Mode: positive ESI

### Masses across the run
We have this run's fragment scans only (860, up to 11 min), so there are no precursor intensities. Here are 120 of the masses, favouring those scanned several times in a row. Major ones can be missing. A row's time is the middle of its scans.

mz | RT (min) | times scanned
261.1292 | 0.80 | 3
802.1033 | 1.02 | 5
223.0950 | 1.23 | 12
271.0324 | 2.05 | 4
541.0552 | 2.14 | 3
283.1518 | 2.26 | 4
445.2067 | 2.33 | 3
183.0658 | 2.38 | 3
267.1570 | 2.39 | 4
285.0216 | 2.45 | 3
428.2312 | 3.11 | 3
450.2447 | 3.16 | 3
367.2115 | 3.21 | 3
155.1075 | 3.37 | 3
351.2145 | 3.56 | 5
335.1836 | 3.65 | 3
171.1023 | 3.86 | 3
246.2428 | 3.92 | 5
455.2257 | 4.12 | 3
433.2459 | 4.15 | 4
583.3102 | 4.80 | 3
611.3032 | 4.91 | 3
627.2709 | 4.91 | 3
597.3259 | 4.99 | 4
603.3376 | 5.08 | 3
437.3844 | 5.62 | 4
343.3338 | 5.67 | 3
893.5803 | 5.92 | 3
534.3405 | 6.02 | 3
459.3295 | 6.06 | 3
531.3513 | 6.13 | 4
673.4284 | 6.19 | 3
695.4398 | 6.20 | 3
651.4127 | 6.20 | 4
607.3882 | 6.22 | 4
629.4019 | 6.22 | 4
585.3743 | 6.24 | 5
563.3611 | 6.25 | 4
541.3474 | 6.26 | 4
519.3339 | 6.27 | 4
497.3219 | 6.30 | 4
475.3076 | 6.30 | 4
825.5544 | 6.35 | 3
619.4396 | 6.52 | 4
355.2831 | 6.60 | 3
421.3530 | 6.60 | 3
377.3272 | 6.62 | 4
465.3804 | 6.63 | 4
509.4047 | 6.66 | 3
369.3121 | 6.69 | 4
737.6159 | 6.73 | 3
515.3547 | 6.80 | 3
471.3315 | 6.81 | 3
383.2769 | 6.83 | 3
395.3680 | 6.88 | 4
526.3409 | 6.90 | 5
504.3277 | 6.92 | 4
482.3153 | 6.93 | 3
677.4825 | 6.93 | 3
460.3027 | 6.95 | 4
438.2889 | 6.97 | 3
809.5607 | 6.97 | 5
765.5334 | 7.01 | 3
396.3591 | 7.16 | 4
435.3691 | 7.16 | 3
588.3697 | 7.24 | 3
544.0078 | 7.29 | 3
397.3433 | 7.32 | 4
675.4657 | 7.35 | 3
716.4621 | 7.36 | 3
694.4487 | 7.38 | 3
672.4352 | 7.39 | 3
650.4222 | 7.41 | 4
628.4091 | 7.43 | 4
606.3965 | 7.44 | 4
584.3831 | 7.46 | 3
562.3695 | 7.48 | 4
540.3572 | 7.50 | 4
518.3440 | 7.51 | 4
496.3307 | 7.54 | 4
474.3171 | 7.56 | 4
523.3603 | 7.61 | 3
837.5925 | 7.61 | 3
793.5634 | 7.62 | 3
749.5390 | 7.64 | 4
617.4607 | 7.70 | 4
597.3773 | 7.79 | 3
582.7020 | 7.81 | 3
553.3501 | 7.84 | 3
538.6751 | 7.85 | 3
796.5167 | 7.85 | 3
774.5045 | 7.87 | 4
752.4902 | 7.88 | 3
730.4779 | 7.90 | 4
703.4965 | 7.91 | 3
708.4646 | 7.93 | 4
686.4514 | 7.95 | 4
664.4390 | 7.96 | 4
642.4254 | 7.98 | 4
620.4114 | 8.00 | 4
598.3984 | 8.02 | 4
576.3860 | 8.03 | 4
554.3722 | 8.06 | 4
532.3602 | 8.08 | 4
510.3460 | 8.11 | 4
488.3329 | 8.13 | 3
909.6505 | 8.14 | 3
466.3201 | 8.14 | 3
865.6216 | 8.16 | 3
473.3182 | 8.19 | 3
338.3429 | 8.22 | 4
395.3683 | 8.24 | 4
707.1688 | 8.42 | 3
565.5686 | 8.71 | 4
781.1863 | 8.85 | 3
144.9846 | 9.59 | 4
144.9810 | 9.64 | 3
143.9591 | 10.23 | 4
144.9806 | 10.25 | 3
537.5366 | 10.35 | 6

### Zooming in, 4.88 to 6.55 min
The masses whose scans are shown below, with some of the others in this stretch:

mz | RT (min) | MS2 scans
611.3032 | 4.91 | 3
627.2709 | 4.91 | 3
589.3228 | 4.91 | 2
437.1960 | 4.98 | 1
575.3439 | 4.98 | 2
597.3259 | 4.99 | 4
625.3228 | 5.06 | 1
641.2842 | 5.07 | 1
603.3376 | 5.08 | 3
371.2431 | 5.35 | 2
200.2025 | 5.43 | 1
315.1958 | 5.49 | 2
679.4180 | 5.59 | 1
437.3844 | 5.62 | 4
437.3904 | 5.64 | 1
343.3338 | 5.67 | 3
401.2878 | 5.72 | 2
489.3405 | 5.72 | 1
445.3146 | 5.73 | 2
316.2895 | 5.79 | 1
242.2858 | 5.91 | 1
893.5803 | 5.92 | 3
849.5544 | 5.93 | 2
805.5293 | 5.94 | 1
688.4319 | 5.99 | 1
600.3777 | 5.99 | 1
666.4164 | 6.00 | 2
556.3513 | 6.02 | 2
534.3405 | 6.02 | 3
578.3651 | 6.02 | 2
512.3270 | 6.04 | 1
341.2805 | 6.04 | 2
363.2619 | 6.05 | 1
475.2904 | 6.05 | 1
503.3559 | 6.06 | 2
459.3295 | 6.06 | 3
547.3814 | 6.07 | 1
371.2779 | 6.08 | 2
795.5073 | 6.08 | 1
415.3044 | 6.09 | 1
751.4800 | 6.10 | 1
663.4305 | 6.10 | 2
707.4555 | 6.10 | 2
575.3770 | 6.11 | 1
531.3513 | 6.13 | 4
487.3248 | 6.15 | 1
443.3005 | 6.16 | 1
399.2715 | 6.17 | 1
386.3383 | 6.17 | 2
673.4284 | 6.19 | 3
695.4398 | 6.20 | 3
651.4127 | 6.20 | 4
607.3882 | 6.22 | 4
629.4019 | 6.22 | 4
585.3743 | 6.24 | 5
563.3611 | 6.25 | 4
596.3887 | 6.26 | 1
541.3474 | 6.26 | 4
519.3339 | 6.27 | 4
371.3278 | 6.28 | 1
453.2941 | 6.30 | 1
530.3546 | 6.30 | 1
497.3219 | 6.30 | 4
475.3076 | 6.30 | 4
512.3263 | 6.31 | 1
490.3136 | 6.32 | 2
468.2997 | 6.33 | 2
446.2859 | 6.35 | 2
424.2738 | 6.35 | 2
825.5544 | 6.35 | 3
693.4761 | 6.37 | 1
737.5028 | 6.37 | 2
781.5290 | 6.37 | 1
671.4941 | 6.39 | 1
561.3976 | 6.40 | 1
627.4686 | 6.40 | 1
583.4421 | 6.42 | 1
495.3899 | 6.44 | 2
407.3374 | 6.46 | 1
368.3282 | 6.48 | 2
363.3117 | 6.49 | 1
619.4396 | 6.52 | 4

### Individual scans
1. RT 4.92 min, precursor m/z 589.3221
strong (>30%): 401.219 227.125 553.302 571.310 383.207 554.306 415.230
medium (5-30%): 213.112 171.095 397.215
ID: Ion formula C29H49O12+; adduct and structure open. A better scan would help confirm this.

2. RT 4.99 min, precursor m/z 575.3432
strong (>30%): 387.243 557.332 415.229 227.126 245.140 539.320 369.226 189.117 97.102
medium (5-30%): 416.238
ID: Ion formula C29H51O11+; adduct and structure open. A better scan would help confirm this.

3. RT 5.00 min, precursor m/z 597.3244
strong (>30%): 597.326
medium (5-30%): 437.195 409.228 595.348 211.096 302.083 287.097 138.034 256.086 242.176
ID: Ion formula C29H50NaO11+; adduct and structure open. A better scan would help confirm this.

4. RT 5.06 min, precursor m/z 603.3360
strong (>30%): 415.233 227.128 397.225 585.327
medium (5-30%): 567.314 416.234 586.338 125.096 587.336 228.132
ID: Ion formula probably C30H51O12+. This ion alone may not settle the call.
Annotated peaks: m/z 585.327 C30H49O11+ loss of H2O | m/z 567.314 C30H47O10+ loss of 2 H2O | m/z 415.233 C21H35O8+ | m/z 227.128 C12H19O4+ | m/z 125.096 C8H13O+

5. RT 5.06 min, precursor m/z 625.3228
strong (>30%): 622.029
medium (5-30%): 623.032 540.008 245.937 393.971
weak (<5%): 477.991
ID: Ion formula probably C30H50NaO12+. This ion alone may not settle the call. Some main peaks are unassigned, so the spectrum may be mixed.

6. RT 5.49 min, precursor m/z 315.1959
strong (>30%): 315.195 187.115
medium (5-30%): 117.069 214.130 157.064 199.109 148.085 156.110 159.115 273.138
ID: Ion formula C20H27O3+; adduct and structure open.

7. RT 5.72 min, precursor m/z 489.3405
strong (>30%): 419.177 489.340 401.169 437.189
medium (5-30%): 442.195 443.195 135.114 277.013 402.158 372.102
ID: Ion formula probably C24H50NaO8+. This ion alone may not settle the call. Some main peaks are unassigned, so the spectrum may be mixed.

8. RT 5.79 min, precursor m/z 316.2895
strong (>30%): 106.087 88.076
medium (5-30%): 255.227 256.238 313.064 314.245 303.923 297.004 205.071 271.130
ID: Small ions: 88.076 C4H10NO+.

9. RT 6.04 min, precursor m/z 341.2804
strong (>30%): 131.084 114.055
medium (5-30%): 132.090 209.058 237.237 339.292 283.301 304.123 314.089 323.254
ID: Ion formula probably C19H37N2O3+.

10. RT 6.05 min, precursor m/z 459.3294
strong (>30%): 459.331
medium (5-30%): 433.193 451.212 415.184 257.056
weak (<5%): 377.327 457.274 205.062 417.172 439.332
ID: Ion formula probably C23H48NaO7+. This ion alone may not settle the call.

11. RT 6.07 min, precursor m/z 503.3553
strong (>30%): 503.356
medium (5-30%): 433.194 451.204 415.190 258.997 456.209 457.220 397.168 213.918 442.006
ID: Ion formula C25H52NaO8+; adduct and structure open. This ion alone may not settle the call.

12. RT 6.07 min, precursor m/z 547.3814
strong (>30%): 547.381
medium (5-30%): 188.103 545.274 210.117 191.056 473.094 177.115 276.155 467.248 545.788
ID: Ion formula C27H56NaO9+; adduct and structure open. This ion alone may not settle the call.

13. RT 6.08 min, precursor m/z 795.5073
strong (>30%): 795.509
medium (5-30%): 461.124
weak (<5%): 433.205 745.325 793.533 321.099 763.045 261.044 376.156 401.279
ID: Ion formula C38H76NaO15+; adduct and structure open. This ion alone may not settle the call.

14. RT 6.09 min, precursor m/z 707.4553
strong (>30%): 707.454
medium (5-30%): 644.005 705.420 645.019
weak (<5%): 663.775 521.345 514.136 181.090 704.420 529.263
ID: Ion formula probably C34H68NaO13+. A better scan would help confirm this.

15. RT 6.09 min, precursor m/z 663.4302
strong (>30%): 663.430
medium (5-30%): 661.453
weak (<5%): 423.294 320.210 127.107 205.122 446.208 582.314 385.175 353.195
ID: Ion formula C32H64NaO12+; adduct and structure open. This ion alone may not settle the call.

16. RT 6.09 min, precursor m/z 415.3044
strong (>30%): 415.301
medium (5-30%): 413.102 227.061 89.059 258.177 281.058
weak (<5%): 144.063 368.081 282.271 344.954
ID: Small ions: 89.059 C4H9O2+.

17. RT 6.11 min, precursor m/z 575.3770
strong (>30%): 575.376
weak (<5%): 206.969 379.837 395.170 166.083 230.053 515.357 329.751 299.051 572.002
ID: Ion formula probably C28H56NaO10+. A better scan would help confirm this.

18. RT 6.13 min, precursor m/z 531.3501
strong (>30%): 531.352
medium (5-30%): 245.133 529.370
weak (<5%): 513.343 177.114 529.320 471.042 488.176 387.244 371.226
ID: Ion formula C26H52NaO9+; adduct and structure open. This ion alone may not settle the call.

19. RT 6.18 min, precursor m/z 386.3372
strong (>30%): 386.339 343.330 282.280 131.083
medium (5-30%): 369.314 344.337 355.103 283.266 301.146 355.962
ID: Ion formula C21H44N3O3+; adduct and structure open. A better scan would help confirm this.

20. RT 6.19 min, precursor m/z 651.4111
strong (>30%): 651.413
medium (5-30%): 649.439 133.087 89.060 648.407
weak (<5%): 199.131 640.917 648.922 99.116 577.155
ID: Small ions: 99.116 C7H15+, 89.060 C4H9O2+.

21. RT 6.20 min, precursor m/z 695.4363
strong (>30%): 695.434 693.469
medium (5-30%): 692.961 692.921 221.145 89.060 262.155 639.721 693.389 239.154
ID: Small ions: 89.060 C4H9O2+.

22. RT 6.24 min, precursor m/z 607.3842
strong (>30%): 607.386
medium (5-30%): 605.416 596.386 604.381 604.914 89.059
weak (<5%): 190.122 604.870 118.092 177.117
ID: Small ions: 89.059 C4H9O2+.

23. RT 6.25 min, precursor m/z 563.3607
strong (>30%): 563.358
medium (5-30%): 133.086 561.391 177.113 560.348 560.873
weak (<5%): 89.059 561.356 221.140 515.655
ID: Small ions: 133.086 C6H13O3+, 89.059 C4H9O2+.

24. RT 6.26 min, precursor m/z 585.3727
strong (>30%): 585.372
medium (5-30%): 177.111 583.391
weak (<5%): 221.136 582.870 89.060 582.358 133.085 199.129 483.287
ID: Ion formula probably C33H54NaO7+. A better scan would help confirm this.

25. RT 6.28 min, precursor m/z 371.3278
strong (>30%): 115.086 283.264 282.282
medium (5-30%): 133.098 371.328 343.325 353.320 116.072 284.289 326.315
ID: Ion formula probably C21H43N2O3+. A better scan would help confirm this.
Annotated peaks: m/z 371.328 precursor | m/z 283.264 C18H35O2+ loss of C3H8N2O | m/z 133.098 C5H13N2O2+ | m/z 115.086 C5H11N2O+

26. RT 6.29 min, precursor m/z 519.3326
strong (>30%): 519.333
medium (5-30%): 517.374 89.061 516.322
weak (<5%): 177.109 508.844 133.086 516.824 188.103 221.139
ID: Small ions: 133.086 C6H13O3+.

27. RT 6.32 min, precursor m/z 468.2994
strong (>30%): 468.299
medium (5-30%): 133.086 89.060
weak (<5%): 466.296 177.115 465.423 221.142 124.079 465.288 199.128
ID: Small ions: 133.086 C6H13O3+, 89.060 C4H9O2+.

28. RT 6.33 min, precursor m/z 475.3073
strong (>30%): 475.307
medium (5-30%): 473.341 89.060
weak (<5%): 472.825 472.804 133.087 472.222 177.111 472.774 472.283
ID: Small ions: 89.060 C4H9O2+.

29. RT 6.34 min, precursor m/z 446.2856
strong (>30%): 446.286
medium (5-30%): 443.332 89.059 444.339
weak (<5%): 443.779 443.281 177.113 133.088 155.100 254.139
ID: Unassigned.

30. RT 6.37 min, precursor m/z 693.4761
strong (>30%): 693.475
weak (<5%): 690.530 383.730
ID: Ion formula probably C34H70NaO12+. This ion alone may not settle the call.

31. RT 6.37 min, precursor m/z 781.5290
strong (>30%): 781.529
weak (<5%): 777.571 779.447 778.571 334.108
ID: Ion formula probably C38H78NaO14+. This ion alone may not settle the call.

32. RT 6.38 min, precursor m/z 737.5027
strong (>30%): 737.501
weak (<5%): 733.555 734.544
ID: Ion formula probably C36H74NaO13+. A better scan would help confirm this.

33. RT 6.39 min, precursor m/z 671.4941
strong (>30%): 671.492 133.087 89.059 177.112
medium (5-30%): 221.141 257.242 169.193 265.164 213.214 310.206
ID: C34H71O12+; most likely C34H70O12 as [M+H]+. No structure assigned.

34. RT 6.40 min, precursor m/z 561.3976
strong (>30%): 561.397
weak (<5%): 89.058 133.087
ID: Ion formula probably C28H58NaO9+. A better scan would help confirm this.

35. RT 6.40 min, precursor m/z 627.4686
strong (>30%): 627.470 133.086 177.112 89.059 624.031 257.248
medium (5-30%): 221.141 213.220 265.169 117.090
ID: C32H67O11+; most likely C32H66O11 as [M+H]+. No structure assigned. Likely class: Organooxygen compounds.
Annotated peaks: m/z 627.470 precursor | m/z 213.220 C14H29O+ | m/z 177.112 C8H17O4+ | m/z 133.086 C6H13O3+ | m/z 117.090 C6H13O2+ | m/z 89.059 C4H9O2+
Chance of each structure for C32H66O11 [M+H]+: CCCCCCCCCCCCOCCOCCOCCOCCOCCOCCOCCOCCOCCOCCO: 0.45 | CC(C)CC(C)CC(CC(C)C)OCCOCCOCCOCCOCCOCCOCCOCCOCCOCCO: 0.03 | not listed: 0.52

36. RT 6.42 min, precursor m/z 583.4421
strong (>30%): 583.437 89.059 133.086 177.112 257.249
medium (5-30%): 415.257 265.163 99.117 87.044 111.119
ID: Tentatively Polidocanol, CCCCCCCCCCCCOCCOCCOCCOCCOCCOCCOCCOCCOCCO or a related isomer (C30H62O10, [M+H]+). A better scan would help confirm this.
Annotated peaks: m/z 583.437 precursor | m/z 177.112 C8H17O4+ | m/z 133.086 C6H13O3+ | m/z 99.117 C7H15+ | m/z 89.059 C4H9O2+ | m/z 87.044 C4H7O2+

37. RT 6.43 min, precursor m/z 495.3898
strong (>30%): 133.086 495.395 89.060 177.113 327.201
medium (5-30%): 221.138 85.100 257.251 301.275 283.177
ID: Small ions: 133.086 C6H13O3+, 89.060 C4H9O2+.

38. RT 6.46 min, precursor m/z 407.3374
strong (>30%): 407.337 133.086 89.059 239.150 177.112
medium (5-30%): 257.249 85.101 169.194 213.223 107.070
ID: Tentatively Laureth-5, CCCCCCCCCCCCOCCOCCOCCOCCOCCO or a related isomer (C22H46O6, [M+H]+).
Annotated peaks: m/z 407.337 precursor | m/z 169.194 C12H25+ | m/z 107.070 C4H11O3+ | m/z 85.101 C6H13+

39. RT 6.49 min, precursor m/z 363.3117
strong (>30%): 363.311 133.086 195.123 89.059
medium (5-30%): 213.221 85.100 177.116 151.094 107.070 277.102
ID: Tentatively 3,6,9,12-Tetraoxatetracosan-1-ol, CCCCCCCCCCCCOCCOCCOCCOCCO or a related isomer (C20H42O5, [M+H]+). A better scan would help confirm this.
Annotated peaks: m/z 363.311 precursor | m/z 213.221 C14H29O+ | m/z 195.123 C8H19O5+ | m/z 107.070 C4H11O3+
Chance of each structure for C20H42O5 [M+H]+: 3,6,9,12-Tetraoxatetracosan-1-ol, CCCCCCCCCCCCOCCOCCOCCOCCO: 0.34 | 2-[2-[2-[2-(2-methylundecoxy)ethoxy]ethoxy]ethoxy]ethanol, CCCCCCCCCC(C)COCCOCCOCCOCCO: 0.03 | not listed: 0.63

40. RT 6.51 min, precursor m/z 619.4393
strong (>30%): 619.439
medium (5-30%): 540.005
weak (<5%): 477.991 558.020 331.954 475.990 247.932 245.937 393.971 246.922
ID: Ion formula probably C31H64NaO10+. This ion alone may not settle the call.

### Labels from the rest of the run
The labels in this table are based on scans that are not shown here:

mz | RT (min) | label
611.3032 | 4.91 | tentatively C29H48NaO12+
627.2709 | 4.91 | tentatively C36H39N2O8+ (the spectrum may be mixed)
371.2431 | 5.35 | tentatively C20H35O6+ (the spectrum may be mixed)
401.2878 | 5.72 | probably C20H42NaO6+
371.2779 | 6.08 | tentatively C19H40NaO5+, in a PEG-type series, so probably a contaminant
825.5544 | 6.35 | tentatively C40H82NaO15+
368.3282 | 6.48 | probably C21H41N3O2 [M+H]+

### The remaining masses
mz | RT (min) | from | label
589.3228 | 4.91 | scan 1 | probably C29H49O12+
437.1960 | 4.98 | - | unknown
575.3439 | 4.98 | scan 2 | probably C29H51O11+
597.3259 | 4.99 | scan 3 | probably C29H50NaO11+
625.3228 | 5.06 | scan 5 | tentatively C30H50NaO12+ (the spectrum may be mixed)
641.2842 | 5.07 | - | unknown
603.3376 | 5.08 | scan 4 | tentatively C30H51O12+
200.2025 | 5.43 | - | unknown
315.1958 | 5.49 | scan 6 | probably C20H27O3+
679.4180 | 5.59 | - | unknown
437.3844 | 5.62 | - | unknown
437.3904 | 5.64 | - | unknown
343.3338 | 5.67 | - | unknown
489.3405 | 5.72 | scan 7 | tentatively C24H50NaO8+ (the spectrum may be mixed)
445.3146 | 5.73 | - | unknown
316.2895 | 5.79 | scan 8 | unknown
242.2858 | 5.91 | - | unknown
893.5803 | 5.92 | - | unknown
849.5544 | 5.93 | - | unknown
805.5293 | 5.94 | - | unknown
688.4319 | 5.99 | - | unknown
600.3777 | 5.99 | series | likely an ethoxylated polymer, in a series with steps of C2H4O
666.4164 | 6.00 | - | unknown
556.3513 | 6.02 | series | likely an ethoxylated polymer, in a series with steps of C2H4O
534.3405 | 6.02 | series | likely an ethoxylated polymer, in a series with steps of C2H4O
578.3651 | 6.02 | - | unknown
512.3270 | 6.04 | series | likely an ethoxylated polymer, in a series with steps of C2H4O
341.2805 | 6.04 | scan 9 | tentatively C19H37N2O3+
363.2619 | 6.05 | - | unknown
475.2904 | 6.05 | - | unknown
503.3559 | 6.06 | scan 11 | probably C25H52NaO8+, in a PEG-type series, so probably a contaminant
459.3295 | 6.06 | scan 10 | tentatively C23H48NaO7+, in a PEG-type series, so probably a contaminant
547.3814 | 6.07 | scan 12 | probably C27H56NaO9+, in a PEG-type series, so probably a contaminant
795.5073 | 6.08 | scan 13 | probably C38H76NaO15+
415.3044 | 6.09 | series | likely an ethoxylated polymer, in a series with steps of C2H4O
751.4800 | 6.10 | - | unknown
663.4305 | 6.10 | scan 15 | probably C32H64NaO12+
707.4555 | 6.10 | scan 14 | tentatively C34H68NaO13+
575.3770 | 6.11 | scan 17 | tentatively C28H56NaO10+
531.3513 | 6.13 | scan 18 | probably C26H52NaO9+
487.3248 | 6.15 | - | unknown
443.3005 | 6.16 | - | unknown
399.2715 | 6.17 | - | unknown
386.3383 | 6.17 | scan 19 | probably C21H44N3O3+
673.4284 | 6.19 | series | likely an ethoxylated polymer, in a series with steps of C2H4O
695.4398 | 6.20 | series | likely an ethoxylated polymer, in a series with steps of C2H4O
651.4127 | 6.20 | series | likely an ethoxylated polymer, in a series with steps of C2H4O
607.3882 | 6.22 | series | likely an ethoxylated polymer, in a series with steps of C2H4O
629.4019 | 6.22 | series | likely an ethoxylated polymer, in a series with steps of C2H4O
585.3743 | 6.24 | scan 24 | tentatively C33H54NaO7+, in a PEG-type series, so probably a contaminant
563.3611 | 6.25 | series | likely an ethoxylated polymer, in a series with steps of C2H4O
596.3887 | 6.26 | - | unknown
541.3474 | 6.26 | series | likely an ethoxylated polymer, in a series with steps of C2H4O
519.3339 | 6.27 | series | likely an ethoxylated polymer, in a series with steps of C2H4O
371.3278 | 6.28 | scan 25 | tentatively C21H43N2O3+
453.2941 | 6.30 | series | likely an ethoxylated polymer, in a series with steps of C2H4O
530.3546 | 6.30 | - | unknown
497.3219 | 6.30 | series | likely an ethoxylated polymer, in a series with steps of C2H4O
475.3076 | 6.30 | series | likely an ethoxylated polymer, in a series with steps of C2H4O
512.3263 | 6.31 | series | likely an ethoxylated polymer, in a series with steps of C2H4O
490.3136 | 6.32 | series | likely an ethoxylated polymer, in a series with steps of C2H4O
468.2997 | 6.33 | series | likely an ethoxylated polymer, in a series with steps of C2H4O
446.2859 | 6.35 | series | likely an ethoxylated polymer, in a series with steps of C2H4O
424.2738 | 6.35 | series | likely an ethoxylated polymer, in a series with steps of C2H4O
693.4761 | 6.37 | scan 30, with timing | probably [M+Na]+ of the molecule that gives 671.4941 (C34H70O12)
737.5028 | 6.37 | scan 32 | tentatively C36H74NaO13+
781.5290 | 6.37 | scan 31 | tentatively C38H78NaO14+
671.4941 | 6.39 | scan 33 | probably C34H70O12 [M+H]+
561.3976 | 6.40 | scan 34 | tentatively C28H58NaO9+
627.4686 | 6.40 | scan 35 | probably C32H66O11 [M+H]+
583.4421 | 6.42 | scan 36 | tentatively Polidocanol or an isomer, C30H62O10 [M+H]+, usually a lab contaminant
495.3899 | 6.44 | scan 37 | unknown
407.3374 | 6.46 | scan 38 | tentatively Laureth-5 or an isomer, C22H46O6 [M+H]+, usually a lab contaminant
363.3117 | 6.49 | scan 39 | tentatively 3,6,9,12-Tetraoxatetracosan-1-ol or an isomer, C20H42O5 [M+H]+, usually a lab contaminant
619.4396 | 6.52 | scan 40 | tentatively C31H64NaO10+

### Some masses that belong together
- At 6.39 min, 2 masses probably come from one molecule, C34H70O12: 671.4941 [M+H]+ and 693.4761 [M+Na]+.